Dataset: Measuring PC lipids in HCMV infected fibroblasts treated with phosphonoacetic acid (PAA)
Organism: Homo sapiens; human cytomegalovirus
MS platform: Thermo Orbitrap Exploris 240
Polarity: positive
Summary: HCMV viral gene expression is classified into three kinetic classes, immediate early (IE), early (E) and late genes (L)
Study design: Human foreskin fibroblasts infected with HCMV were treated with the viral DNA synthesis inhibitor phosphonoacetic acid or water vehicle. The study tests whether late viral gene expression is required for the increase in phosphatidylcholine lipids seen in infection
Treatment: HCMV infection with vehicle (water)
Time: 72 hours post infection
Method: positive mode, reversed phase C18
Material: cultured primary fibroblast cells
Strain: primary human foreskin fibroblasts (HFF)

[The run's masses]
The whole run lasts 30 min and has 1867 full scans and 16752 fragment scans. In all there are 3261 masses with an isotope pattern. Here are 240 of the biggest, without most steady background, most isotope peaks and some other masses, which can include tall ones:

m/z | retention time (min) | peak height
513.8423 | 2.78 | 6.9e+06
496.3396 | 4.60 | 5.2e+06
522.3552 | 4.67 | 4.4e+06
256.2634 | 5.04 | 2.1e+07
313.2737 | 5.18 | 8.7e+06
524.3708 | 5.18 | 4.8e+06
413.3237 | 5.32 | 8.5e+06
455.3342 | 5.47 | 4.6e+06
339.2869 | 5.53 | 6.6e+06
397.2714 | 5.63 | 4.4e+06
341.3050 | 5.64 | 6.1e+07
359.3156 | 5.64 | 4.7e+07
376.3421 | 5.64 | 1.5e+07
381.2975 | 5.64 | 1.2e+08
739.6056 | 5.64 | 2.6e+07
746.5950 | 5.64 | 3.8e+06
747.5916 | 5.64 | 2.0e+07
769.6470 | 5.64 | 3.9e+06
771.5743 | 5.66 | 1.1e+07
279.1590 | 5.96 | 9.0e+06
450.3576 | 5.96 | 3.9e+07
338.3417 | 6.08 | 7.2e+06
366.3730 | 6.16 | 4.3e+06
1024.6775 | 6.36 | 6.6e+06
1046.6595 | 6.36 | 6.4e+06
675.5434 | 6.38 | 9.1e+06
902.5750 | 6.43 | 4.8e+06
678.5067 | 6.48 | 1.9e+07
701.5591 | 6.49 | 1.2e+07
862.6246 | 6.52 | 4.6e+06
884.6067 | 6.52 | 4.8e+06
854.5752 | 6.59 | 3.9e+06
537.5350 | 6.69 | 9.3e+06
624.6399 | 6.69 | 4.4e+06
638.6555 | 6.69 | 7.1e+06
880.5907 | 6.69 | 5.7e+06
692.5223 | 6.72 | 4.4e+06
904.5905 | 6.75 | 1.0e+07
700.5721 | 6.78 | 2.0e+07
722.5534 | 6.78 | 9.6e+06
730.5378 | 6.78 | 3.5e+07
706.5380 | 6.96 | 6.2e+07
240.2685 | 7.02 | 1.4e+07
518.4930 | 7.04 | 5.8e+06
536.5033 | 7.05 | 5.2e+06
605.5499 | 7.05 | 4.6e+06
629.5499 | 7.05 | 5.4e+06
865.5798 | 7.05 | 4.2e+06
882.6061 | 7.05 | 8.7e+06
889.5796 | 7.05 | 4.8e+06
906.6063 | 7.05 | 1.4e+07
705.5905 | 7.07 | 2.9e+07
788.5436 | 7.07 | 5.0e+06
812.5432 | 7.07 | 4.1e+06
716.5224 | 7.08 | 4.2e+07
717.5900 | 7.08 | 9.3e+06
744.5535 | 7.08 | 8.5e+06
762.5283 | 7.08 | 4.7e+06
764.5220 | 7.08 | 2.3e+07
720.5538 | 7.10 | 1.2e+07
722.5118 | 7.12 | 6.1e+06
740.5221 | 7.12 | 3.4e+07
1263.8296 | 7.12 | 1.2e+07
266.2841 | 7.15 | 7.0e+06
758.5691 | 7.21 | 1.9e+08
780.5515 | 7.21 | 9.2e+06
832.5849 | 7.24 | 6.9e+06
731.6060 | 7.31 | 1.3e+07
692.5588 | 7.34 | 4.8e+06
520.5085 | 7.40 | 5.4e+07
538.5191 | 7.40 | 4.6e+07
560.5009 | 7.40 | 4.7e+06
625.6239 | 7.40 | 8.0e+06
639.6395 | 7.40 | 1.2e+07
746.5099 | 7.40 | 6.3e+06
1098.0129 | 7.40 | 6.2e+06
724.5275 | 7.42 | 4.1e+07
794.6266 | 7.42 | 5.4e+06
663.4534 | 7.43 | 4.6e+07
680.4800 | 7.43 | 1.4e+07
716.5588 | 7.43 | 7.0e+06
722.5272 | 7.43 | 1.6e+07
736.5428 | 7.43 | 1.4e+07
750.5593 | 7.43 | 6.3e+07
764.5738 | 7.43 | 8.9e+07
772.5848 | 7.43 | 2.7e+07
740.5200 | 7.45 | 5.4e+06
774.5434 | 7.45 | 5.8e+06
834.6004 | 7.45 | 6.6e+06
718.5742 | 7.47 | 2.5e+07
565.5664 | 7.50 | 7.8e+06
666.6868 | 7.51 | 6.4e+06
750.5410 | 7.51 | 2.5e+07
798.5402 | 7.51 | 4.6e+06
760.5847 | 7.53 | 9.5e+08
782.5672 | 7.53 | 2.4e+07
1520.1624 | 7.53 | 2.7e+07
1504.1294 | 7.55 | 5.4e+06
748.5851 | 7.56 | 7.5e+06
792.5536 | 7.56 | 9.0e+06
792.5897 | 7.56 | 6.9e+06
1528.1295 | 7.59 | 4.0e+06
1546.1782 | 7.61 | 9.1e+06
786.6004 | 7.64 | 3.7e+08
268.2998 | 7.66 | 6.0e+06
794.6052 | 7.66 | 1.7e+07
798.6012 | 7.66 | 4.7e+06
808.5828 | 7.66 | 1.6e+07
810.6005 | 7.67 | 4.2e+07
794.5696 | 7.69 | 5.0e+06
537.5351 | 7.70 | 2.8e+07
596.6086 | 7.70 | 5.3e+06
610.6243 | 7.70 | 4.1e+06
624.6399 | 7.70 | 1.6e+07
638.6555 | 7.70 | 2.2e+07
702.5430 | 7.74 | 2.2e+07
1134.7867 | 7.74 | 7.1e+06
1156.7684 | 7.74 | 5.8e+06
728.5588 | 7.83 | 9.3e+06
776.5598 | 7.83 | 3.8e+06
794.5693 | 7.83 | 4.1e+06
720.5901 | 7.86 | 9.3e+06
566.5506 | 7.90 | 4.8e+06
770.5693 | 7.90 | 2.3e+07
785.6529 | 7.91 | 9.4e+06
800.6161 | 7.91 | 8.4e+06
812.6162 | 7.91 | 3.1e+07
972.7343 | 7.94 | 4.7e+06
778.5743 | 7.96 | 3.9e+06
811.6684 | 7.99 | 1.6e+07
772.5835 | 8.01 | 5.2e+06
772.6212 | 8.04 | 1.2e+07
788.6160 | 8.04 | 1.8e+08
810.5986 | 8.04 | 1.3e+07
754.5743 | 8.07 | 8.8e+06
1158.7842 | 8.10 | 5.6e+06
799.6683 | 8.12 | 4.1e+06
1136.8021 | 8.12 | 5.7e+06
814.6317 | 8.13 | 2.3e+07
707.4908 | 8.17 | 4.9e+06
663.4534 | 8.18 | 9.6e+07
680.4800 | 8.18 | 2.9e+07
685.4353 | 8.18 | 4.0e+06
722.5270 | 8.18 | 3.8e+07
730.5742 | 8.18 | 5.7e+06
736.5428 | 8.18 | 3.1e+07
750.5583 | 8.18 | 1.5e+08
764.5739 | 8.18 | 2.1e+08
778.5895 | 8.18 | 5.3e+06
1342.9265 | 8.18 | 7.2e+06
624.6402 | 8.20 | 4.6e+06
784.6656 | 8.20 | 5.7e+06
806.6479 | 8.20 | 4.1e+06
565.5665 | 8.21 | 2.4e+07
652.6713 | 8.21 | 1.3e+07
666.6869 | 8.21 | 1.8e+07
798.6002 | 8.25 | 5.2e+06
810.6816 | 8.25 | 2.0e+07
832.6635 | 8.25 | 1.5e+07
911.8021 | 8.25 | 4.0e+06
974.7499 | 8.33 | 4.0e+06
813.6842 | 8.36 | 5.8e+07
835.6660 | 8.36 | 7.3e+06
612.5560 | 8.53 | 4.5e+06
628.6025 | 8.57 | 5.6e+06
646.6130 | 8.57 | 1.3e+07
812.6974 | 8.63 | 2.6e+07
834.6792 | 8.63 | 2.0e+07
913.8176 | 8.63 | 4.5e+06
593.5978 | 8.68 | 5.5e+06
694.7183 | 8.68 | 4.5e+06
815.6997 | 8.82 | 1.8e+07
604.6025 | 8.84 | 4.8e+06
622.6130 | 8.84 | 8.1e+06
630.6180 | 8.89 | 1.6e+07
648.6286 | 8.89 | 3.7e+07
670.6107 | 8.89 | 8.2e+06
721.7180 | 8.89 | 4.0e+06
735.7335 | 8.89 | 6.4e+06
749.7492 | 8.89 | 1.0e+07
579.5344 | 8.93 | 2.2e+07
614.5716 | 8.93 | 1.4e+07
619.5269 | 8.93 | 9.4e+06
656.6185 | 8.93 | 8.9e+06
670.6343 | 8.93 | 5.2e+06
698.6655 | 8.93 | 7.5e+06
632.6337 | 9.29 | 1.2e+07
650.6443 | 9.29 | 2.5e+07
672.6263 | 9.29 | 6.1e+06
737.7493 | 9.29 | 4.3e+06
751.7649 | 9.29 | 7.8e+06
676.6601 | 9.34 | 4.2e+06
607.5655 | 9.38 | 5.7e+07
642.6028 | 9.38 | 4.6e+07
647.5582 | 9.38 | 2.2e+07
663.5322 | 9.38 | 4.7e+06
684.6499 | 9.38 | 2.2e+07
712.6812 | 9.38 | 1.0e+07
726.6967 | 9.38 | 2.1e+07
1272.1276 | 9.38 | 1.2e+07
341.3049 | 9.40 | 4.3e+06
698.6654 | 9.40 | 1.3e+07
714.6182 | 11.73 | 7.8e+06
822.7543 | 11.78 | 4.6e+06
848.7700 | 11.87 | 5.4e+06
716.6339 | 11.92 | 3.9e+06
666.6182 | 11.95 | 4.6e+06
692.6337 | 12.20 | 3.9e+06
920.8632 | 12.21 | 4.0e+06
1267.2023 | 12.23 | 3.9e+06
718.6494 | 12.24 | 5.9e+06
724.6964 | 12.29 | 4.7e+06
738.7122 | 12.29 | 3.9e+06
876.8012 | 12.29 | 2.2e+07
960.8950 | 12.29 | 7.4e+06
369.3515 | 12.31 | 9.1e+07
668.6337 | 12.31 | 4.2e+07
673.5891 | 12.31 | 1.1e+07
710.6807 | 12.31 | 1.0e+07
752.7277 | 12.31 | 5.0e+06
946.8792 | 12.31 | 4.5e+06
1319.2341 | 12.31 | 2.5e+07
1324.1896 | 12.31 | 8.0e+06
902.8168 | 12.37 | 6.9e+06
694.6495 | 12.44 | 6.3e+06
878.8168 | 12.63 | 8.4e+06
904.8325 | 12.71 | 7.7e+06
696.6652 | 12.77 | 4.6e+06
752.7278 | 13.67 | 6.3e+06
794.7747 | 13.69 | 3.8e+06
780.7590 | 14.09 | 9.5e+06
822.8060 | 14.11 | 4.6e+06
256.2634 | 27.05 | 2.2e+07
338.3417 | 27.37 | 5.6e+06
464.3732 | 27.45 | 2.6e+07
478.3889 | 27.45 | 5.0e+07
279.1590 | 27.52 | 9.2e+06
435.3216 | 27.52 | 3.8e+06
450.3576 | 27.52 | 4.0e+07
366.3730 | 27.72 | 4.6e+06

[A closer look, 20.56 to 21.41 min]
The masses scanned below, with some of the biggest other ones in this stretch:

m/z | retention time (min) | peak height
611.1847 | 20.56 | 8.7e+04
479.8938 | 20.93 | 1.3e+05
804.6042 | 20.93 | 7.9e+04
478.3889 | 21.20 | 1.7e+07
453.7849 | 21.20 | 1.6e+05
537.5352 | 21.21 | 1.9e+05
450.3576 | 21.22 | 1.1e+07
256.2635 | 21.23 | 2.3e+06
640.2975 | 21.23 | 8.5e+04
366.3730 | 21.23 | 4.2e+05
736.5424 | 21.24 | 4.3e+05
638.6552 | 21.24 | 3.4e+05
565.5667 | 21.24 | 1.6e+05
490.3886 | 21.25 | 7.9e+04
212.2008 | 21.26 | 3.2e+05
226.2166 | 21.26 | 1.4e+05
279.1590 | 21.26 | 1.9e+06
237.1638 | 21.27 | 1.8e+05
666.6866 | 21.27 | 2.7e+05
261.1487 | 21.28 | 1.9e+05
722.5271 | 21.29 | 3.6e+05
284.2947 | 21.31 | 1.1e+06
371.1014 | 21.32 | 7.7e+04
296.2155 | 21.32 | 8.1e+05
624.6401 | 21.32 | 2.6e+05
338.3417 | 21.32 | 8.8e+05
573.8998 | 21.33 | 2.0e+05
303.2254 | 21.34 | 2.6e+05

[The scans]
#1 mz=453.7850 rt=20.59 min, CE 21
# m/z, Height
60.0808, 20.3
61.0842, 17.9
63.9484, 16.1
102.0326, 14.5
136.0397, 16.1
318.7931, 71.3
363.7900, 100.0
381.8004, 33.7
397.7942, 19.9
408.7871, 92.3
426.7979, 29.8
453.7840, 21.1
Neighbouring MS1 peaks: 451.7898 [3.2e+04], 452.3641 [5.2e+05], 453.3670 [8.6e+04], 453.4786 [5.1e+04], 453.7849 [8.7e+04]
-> Reads as inorganic or metal-containing ion. Confidence 0.80. The spectrum may be mixed.

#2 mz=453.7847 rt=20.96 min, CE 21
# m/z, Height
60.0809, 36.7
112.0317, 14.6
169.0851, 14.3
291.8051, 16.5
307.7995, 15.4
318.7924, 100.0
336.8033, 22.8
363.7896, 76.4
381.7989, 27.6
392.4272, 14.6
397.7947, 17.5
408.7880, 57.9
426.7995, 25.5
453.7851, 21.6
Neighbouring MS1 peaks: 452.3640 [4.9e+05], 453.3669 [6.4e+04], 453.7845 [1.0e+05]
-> Reads as inorganic or metal-containing ion. Confidence 0.80.

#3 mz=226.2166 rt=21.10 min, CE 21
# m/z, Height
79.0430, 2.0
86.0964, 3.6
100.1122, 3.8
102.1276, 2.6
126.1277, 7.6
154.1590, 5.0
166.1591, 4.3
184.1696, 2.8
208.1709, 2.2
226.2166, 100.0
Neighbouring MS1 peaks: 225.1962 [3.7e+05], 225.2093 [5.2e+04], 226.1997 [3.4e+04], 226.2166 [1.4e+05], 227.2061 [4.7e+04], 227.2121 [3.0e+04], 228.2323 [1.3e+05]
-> Ion formula probably C14H28NO+. Confidence 0.84.
Peak assignments: 226.2166 precursor; 184.1696 C11H22NO+ (loss of C3H6); 166.1591 C11H20N+ (loss of C3H8O); 154.1590 C10H20N+ (loss of C4H8O); 126.1277 C8H16N+; 102.1276 C6H16N+; 100.1122 C6H14N+; 86.0964 C5H12N+

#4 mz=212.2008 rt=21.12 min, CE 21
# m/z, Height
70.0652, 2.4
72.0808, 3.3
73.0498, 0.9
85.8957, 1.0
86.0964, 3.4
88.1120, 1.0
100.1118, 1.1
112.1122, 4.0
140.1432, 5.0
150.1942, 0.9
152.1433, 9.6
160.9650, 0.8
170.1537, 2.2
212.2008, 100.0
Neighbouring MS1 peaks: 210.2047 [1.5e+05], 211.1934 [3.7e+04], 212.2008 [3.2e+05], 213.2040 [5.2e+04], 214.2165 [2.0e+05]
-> Composition C13H26NO+; not identified further. Confidence 0.99.
Peak assignments: 212.2008 precursor; 170.1537 C10H20NO+ (loss of C3H6); 152.1433 C10H18N+ (loss of C3H8O); 140.1432 C9H18N+ (loss of C4H8O); 112.1122 C7H14N+; 100.1118 C6H14N+; 88.1120 C5H14N+; 86.0964 C5H12N+; 72.0808 C4H10N+; 70.0652 C4H8N+

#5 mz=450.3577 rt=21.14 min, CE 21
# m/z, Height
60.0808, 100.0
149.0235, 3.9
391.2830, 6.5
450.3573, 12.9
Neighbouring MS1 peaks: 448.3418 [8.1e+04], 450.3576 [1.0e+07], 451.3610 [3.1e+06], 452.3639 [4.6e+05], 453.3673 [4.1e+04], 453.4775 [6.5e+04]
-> Composition C27H48NO4+; not identified further. Confidence 0.97.
Peak assignments: 450.3573 precursor; 60.0808 C3H10N+

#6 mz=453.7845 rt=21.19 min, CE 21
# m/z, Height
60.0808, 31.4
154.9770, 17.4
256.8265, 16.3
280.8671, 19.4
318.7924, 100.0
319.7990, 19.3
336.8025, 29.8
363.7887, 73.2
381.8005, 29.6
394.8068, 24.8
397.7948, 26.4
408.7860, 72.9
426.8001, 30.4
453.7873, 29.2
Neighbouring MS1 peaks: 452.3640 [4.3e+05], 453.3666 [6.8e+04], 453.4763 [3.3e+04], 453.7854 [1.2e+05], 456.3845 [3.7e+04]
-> Reads as inorganic or metal-containing ion. Confidence 0.80.

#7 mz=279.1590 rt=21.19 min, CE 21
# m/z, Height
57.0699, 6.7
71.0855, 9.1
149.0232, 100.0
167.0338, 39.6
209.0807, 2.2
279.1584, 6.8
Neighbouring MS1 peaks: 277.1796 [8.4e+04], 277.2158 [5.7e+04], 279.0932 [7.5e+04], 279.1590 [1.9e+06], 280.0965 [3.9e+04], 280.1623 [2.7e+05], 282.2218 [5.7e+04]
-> [M+H]+ of C16H22O4; best candidate, uncertain: MEHP, CCCCC(CC)COC(=O)c1ccccc1C(=O)O. Confidence 0.67. Likely class: Benzene and substituted derivatives.
Peak assignments: 279.1584 precursor; 167.0338 C8H7O4+; 149.0232 C8H5O3+; 71.0855 C5H11+; 57.0699 C4H9+
Ranked candidates for C16H22O4 [M+H]+: MEHP, CCCCC(CC)COC(=O)c1ccccc1C(=O)O, p=67%; Octyl hydrogen phthalate, CCCCCCCCOC(=O)c1ccccc1C(=O)O, p=4%; something else, p=29%

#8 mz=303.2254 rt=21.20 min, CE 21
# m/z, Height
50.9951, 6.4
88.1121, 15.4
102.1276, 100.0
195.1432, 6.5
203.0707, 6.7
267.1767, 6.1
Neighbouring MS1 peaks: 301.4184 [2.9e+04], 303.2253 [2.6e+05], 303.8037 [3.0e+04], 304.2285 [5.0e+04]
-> Unknown.

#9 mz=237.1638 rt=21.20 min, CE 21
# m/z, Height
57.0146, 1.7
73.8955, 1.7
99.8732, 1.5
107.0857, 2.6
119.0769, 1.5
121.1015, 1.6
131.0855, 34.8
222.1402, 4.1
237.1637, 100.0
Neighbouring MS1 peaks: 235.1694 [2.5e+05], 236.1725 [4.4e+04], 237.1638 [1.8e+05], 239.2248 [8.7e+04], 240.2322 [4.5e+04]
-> Composition C18H21+; not identified further. Confidence 0.99.
Peak assignments: 237.1637 precursor; 222.1402 C17H18+•; 131.0855 C10H11+; 121.1015 C9H13+; 107.0857 C8H11+

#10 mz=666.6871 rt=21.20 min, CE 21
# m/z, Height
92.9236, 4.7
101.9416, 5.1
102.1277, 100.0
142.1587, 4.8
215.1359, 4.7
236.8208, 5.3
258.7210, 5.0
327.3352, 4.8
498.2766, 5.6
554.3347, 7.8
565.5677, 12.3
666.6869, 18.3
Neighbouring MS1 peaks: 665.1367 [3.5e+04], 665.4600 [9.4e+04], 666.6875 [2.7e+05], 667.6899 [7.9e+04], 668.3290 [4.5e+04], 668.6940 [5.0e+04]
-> Ranked ion formulas (unconfirmed): C42H88N3O2+, score 0.28.

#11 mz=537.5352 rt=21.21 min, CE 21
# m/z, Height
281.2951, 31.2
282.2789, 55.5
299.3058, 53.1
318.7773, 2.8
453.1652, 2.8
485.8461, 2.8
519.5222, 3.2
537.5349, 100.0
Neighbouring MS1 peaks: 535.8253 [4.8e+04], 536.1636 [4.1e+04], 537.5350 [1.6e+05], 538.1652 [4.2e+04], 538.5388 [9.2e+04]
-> Tentatively N-[2-(hexadecanoylamino)ethyl]hexadecanamide, CCCCCCCCCCCCCCCC(=O)NCCNC(=O)CCCCCCCCCCCCCCC or a related isomer (C34H68N2O2, [M+H]+). Confidence 0.50. Likely class: Fatty Acyls.
Peak assignments: 537.5349 precursor; 299.3058 C18H39N2O+; 282.2789 C18H36NO+; 281.2951 C18H37N2+
Ranked candidates for C34H68N2O2 [M+H]+: N-[2-(hexadecanoylamino)ethyl]hexadecanamide, CCCCCCCCCCCCCCCC(=O)NCCNC(=O)CCCCCCCCCCCCCCC, p=39%; something else, p=61%

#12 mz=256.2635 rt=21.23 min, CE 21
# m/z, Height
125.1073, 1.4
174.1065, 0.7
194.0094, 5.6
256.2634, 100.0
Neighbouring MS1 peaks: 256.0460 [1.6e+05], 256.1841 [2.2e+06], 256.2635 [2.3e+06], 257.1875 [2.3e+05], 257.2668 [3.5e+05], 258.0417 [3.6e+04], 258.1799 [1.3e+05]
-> Composition C16H34NO+; not identified further. Possibly formed in the source. The spectrum may be mixed.

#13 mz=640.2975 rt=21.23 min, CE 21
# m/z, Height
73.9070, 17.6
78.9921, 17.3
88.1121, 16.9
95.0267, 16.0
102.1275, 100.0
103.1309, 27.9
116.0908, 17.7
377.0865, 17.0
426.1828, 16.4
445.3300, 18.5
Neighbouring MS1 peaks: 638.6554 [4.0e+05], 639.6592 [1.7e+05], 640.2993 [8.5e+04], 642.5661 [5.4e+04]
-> Not annotated. The spectrum may be mixed.

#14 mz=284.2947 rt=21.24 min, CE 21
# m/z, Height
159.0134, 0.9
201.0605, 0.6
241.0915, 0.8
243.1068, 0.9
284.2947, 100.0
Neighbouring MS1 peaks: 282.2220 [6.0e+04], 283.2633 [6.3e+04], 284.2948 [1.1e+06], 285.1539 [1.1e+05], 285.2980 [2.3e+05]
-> Composition C18H38NO+; not identified further. Possibly formed in the source.

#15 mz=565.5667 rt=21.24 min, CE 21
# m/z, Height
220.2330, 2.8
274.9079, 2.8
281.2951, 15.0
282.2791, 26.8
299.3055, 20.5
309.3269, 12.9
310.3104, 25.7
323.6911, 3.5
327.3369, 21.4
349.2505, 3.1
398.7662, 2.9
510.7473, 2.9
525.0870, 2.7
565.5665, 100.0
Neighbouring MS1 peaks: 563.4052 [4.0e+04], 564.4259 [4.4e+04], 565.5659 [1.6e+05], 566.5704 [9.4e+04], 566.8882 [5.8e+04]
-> [M+H]+ of C36H72N2O2; probably N-[2-(hexadecanoylamino)ethyl]octadecanamide, CCCCCCCCCCCCCCCCCC(=O)NCCNC(=O)CCCCCCCCCCCCCCC or a near isomer. Confidence 0.72.
Peak assignments: 565.5665 precursor; 327.3369 C20H43N2O+; 310.3104 C20H40NO+; 309.3269 C20H41N2+; 299.3055 C18H39N2O+; 282.2791 C18H36NO+; 281.2951 C18H37N2+

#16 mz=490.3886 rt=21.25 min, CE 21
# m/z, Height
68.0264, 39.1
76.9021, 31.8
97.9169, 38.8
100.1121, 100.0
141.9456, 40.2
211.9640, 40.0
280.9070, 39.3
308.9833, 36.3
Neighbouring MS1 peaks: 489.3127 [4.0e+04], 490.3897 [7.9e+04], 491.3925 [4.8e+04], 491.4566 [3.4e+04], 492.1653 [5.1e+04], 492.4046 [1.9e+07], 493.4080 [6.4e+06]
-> Ion formula probably C30H52NO4+. This scan alone may not settle the call. Much of the strong signal is not assigned to this ion.

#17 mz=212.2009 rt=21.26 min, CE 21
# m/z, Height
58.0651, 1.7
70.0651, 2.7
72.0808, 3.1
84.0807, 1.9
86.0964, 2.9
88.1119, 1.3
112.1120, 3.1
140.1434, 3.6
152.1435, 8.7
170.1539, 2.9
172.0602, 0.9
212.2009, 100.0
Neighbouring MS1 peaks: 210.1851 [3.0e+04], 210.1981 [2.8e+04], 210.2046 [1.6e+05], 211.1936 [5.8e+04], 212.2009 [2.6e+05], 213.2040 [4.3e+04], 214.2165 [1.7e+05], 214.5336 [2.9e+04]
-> Composition C13H26NO+; not identified further. Confidence 0.99.
Peak assignments: 212.2009 precursor; 170.1539 C10H20NO+ (loss of C3H6); 152.1435 C10H18N+ (loss of C3H8O); 140.1434 C9H18N+ (loss of C4H8O); 112.1120 C7H14N+; 88.1119 C5H14N+; 86.0964 C5H12N+; 84.0807 C5H10N+; 72.0808 C4H10N+; 70.0651 C4H8N+; 58.0651 C3H8N+

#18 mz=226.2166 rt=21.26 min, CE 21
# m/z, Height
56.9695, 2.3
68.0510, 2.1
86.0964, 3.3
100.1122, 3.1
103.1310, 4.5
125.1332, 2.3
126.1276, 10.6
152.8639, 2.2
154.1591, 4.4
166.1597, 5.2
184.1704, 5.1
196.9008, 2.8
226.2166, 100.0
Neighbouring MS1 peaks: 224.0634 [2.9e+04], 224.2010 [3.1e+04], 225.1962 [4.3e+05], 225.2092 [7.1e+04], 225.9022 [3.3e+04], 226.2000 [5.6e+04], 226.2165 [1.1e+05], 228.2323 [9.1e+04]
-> Ion formula probably C14H28NO+. Confidence 0.84.
Peak assignments: 226.2166 precursor; 184.1704 C11H22NO+ (loss of C3H6); 166.1597 C11H20N+ (loss of C3H8O); 154.1591 C10H20N+ (loss of C4H8O); 126.1276 C8H16N+; 125.1332 C9H17+; 100.1122 C6H14N+; 86.0964 C5H12N+

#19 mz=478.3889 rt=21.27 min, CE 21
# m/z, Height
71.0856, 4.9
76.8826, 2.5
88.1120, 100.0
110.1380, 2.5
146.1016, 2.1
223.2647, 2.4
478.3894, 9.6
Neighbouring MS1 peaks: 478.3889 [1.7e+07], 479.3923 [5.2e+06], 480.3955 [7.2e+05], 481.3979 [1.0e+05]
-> Ion formula probably C29H52NO4+. Confidence 0.86. Likely class: Steroids and steroid derivatives.
Peak assignments: 478.3894 precursor; 88.1120 C5H14N+; 71.0856 C5H11+

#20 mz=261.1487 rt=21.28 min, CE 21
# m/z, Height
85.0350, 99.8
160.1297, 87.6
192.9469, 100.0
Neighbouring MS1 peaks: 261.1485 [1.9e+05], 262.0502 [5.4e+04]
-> Ion formula probably C16H21O3+. This scan alone may not settle the call.

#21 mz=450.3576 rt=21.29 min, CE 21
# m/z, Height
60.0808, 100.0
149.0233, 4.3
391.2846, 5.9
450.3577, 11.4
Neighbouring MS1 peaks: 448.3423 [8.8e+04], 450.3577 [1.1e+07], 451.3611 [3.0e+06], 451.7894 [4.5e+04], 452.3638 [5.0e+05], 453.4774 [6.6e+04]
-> Composition C27H48NO4+; not identified further. Confidence 0.97.
Peak assignments: 450.3577 precursor; 391.2846 C24H39O4+ (loss of C3H9N); 149.0233 C8H5O3+; 60.0808 C3H10N+

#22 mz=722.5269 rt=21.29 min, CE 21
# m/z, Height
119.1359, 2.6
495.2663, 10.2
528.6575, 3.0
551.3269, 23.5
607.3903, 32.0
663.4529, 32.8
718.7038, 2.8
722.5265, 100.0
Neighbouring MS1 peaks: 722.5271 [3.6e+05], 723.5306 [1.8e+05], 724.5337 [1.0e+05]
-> Precursor loses C3H9N to 663.4529. Ranked ion formulas (unconfirmed): C45H73NO4P+, score 0.38.

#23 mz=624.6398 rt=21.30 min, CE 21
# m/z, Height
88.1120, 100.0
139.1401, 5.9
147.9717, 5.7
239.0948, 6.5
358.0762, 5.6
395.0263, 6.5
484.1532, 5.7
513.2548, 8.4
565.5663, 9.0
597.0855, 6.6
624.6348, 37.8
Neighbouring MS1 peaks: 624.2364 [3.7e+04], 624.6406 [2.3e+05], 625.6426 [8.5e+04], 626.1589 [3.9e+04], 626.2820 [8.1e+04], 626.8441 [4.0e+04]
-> Ranked ion formulas (unconfirmed): C39H82N3O2+, score 0.12.

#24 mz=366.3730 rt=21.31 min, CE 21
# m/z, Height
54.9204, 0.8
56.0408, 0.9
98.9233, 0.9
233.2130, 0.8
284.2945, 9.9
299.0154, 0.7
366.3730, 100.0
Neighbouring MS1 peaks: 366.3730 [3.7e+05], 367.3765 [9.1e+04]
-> Ion formula probably C24H48NO+. Confidence 0.85.
Peak assignments: 366.3730 precursor; 284.2945 C18H38NO+ (loss of C6H10)
Ranked candidates for C24H47NO [M+H]+: N-cyclohexyloctadecanamide, CCCCCCCCCCCCCCCCCC(=O)NC1CCCCC1, p=12%; something else, p=88%

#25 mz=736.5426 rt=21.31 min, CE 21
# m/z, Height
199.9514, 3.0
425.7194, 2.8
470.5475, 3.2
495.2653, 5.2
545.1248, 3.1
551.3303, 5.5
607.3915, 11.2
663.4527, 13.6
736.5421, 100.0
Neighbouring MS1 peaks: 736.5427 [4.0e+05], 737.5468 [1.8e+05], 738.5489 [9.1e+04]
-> Ion formula probably C51H71NNaO+. This scan alone may not settle the call. Confidence 0.87.
Peak assignments: 736.5421 precursor; 663.4527 C47H60NaO+ (loss of C4H11N); 607.3915 C43H52NaO+; 495.2653 C35H36NaO+

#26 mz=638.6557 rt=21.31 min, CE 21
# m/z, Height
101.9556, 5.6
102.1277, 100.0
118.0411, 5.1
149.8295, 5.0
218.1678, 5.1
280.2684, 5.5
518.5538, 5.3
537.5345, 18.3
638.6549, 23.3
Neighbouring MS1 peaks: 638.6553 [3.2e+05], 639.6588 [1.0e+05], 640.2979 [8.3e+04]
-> Ranked ion formulas (unconfirmed): C40H84N3O2+, score 0.36.

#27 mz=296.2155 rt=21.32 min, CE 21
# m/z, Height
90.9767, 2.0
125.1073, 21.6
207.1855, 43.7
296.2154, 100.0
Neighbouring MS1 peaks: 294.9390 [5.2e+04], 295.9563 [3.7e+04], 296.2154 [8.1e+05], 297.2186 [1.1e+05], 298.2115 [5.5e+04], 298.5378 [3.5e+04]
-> C16H30N3S+ fits the precursor's mass; [M+H]+ of C16H29N3S. Structure not assigned.
Peak assignments: 296.2154 precursor; 207.1855 C13H23N2+ (loss of C3H7NS); 125.1073 C7H13N2+

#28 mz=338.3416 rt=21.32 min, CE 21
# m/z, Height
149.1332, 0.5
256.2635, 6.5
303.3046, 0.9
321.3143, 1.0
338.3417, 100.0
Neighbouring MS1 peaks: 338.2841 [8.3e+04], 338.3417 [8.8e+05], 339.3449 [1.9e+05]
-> Composition C22H44NO+; not identified further. Confidence 0.96.
Peak assignments: 338.3417 precursor; 321.3143 C22H41O+ (loss of NH3); 303.3046 C22H39+ (loss of H2O + NH3); 256.2635 C16H34NO+ (loss of C6H10); 149.1332 C11H17+

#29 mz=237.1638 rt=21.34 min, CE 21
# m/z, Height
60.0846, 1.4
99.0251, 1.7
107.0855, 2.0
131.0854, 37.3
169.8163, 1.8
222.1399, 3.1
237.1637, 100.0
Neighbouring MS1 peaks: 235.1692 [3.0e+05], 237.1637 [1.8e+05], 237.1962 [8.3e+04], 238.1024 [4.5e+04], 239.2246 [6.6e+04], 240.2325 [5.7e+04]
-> Composition C18H21+; not identified further. Confidence 0.99.
Peak assignments: 237.1637 precursor; 131.0854 C10H11+; 107.0855 C8H11+

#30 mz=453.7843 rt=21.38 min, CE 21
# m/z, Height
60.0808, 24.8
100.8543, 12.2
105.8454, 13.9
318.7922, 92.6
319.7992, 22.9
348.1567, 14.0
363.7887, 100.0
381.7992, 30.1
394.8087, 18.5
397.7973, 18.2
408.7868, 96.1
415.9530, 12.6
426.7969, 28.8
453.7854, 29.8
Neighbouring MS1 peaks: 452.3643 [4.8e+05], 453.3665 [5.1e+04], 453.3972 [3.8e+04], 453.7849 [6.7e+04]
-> Reads as inorganic or metal-containing ion. Confidence 0.80. The spectrum may be mixed.

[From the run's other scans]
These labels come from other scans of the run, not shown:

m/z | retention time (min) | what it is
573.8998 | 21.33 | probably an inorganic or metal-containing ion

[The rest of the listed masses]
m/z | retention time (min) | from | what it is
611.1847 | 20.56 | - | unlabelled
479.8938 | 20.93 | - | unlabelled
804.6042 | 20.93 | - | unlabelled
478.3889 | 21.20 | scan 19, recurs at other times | tentatively C29H52NO4+ (perhaps background, or a peak's tail)
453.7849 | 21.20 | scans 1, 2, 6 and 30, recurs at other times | probably an inorganic or metal-containing ion (perhaps background, or a peak's tail)
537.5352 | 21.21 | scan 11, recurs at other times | tentatively N-[2-(hexadecanoylamino)ethyl]hexadecanamide or an isomer, C34H68N2O2 [M+H]+, usually a lab contaminant (perhaps background, or a peak's tail)
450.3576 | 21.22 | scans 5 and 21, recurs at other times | C27H48NO4+ (perhaps background, or a peak's tail)
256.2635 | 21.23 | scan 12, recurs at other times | probably C16H34NO+ (the spectrum may be mixed) (perhaps background, or a peak's tail)
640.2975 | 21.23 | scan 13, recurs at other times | unlabelled (perhaps background, or a peak's tail)
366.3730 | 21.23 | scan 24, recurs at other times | tentatively C24H48NO+ (perhaps background, or a peak's tail)
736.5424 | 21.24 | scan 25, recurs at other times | tentatively C51H71NNaO+ (perhaps background, or a peak's tail)
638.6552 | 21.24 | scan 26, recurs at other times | unlabelled (perhaps background, or a peak's tail)
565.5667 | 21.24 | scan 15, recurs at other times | likely N-[2-(hexadecanoylamino)ethyl]octadecanamide or an isomer, C36H72N2O2 [M+H]+, usually a lab contaminant (perhaps background, or a peak's tail)
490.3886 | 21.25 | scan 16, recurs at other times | tentatively C30H52NO4+ (the spectrum may be mixed) (perhaps background, or a peak's tail)
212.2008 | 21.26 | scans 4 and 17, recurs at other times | C13H26NO+ (perhaps background, or a peak's tail)
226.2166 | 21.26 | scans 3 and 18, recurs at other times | tentatively C14H28NO+ (perhaps background, or a peak's tail)
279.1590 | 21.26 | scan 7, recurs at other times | tentatively MEHP, C16H22O4 [M+H]+, usually a lab contaminant (perhaps background, or a peak's tail)
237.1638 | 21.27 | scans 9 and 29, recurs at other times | C18H21+ (perhaps background, or a peak's tail)
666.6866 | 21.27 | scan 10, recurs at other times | unlabelled (perhaps background, or a peak's tail)
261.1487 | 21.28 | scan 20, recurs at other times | tentatively C16H21O3+ (perhaps background, or a peak's tail)
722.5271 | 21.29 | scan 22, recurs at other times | unlabelled (perhaps background, or a peak's tail)
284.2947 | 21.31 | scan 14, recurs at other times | probably C18H38NO+ (perhaps background, or a peak's tail)
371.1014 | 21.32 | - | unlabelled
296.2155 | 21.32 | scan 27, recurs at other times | probably C16H29N3S [M+H]+ (perhaps background, or a peak's tail)
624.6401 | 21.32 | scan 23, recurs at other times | unlabelled (perhaps background, or a peak's tail)
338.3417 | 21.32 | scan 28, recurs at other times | C22H44NO+ (perhaps background, or a peak's tail)
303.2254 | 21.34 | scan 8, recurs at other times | unlabelled (perhaps background, or a peak's tail)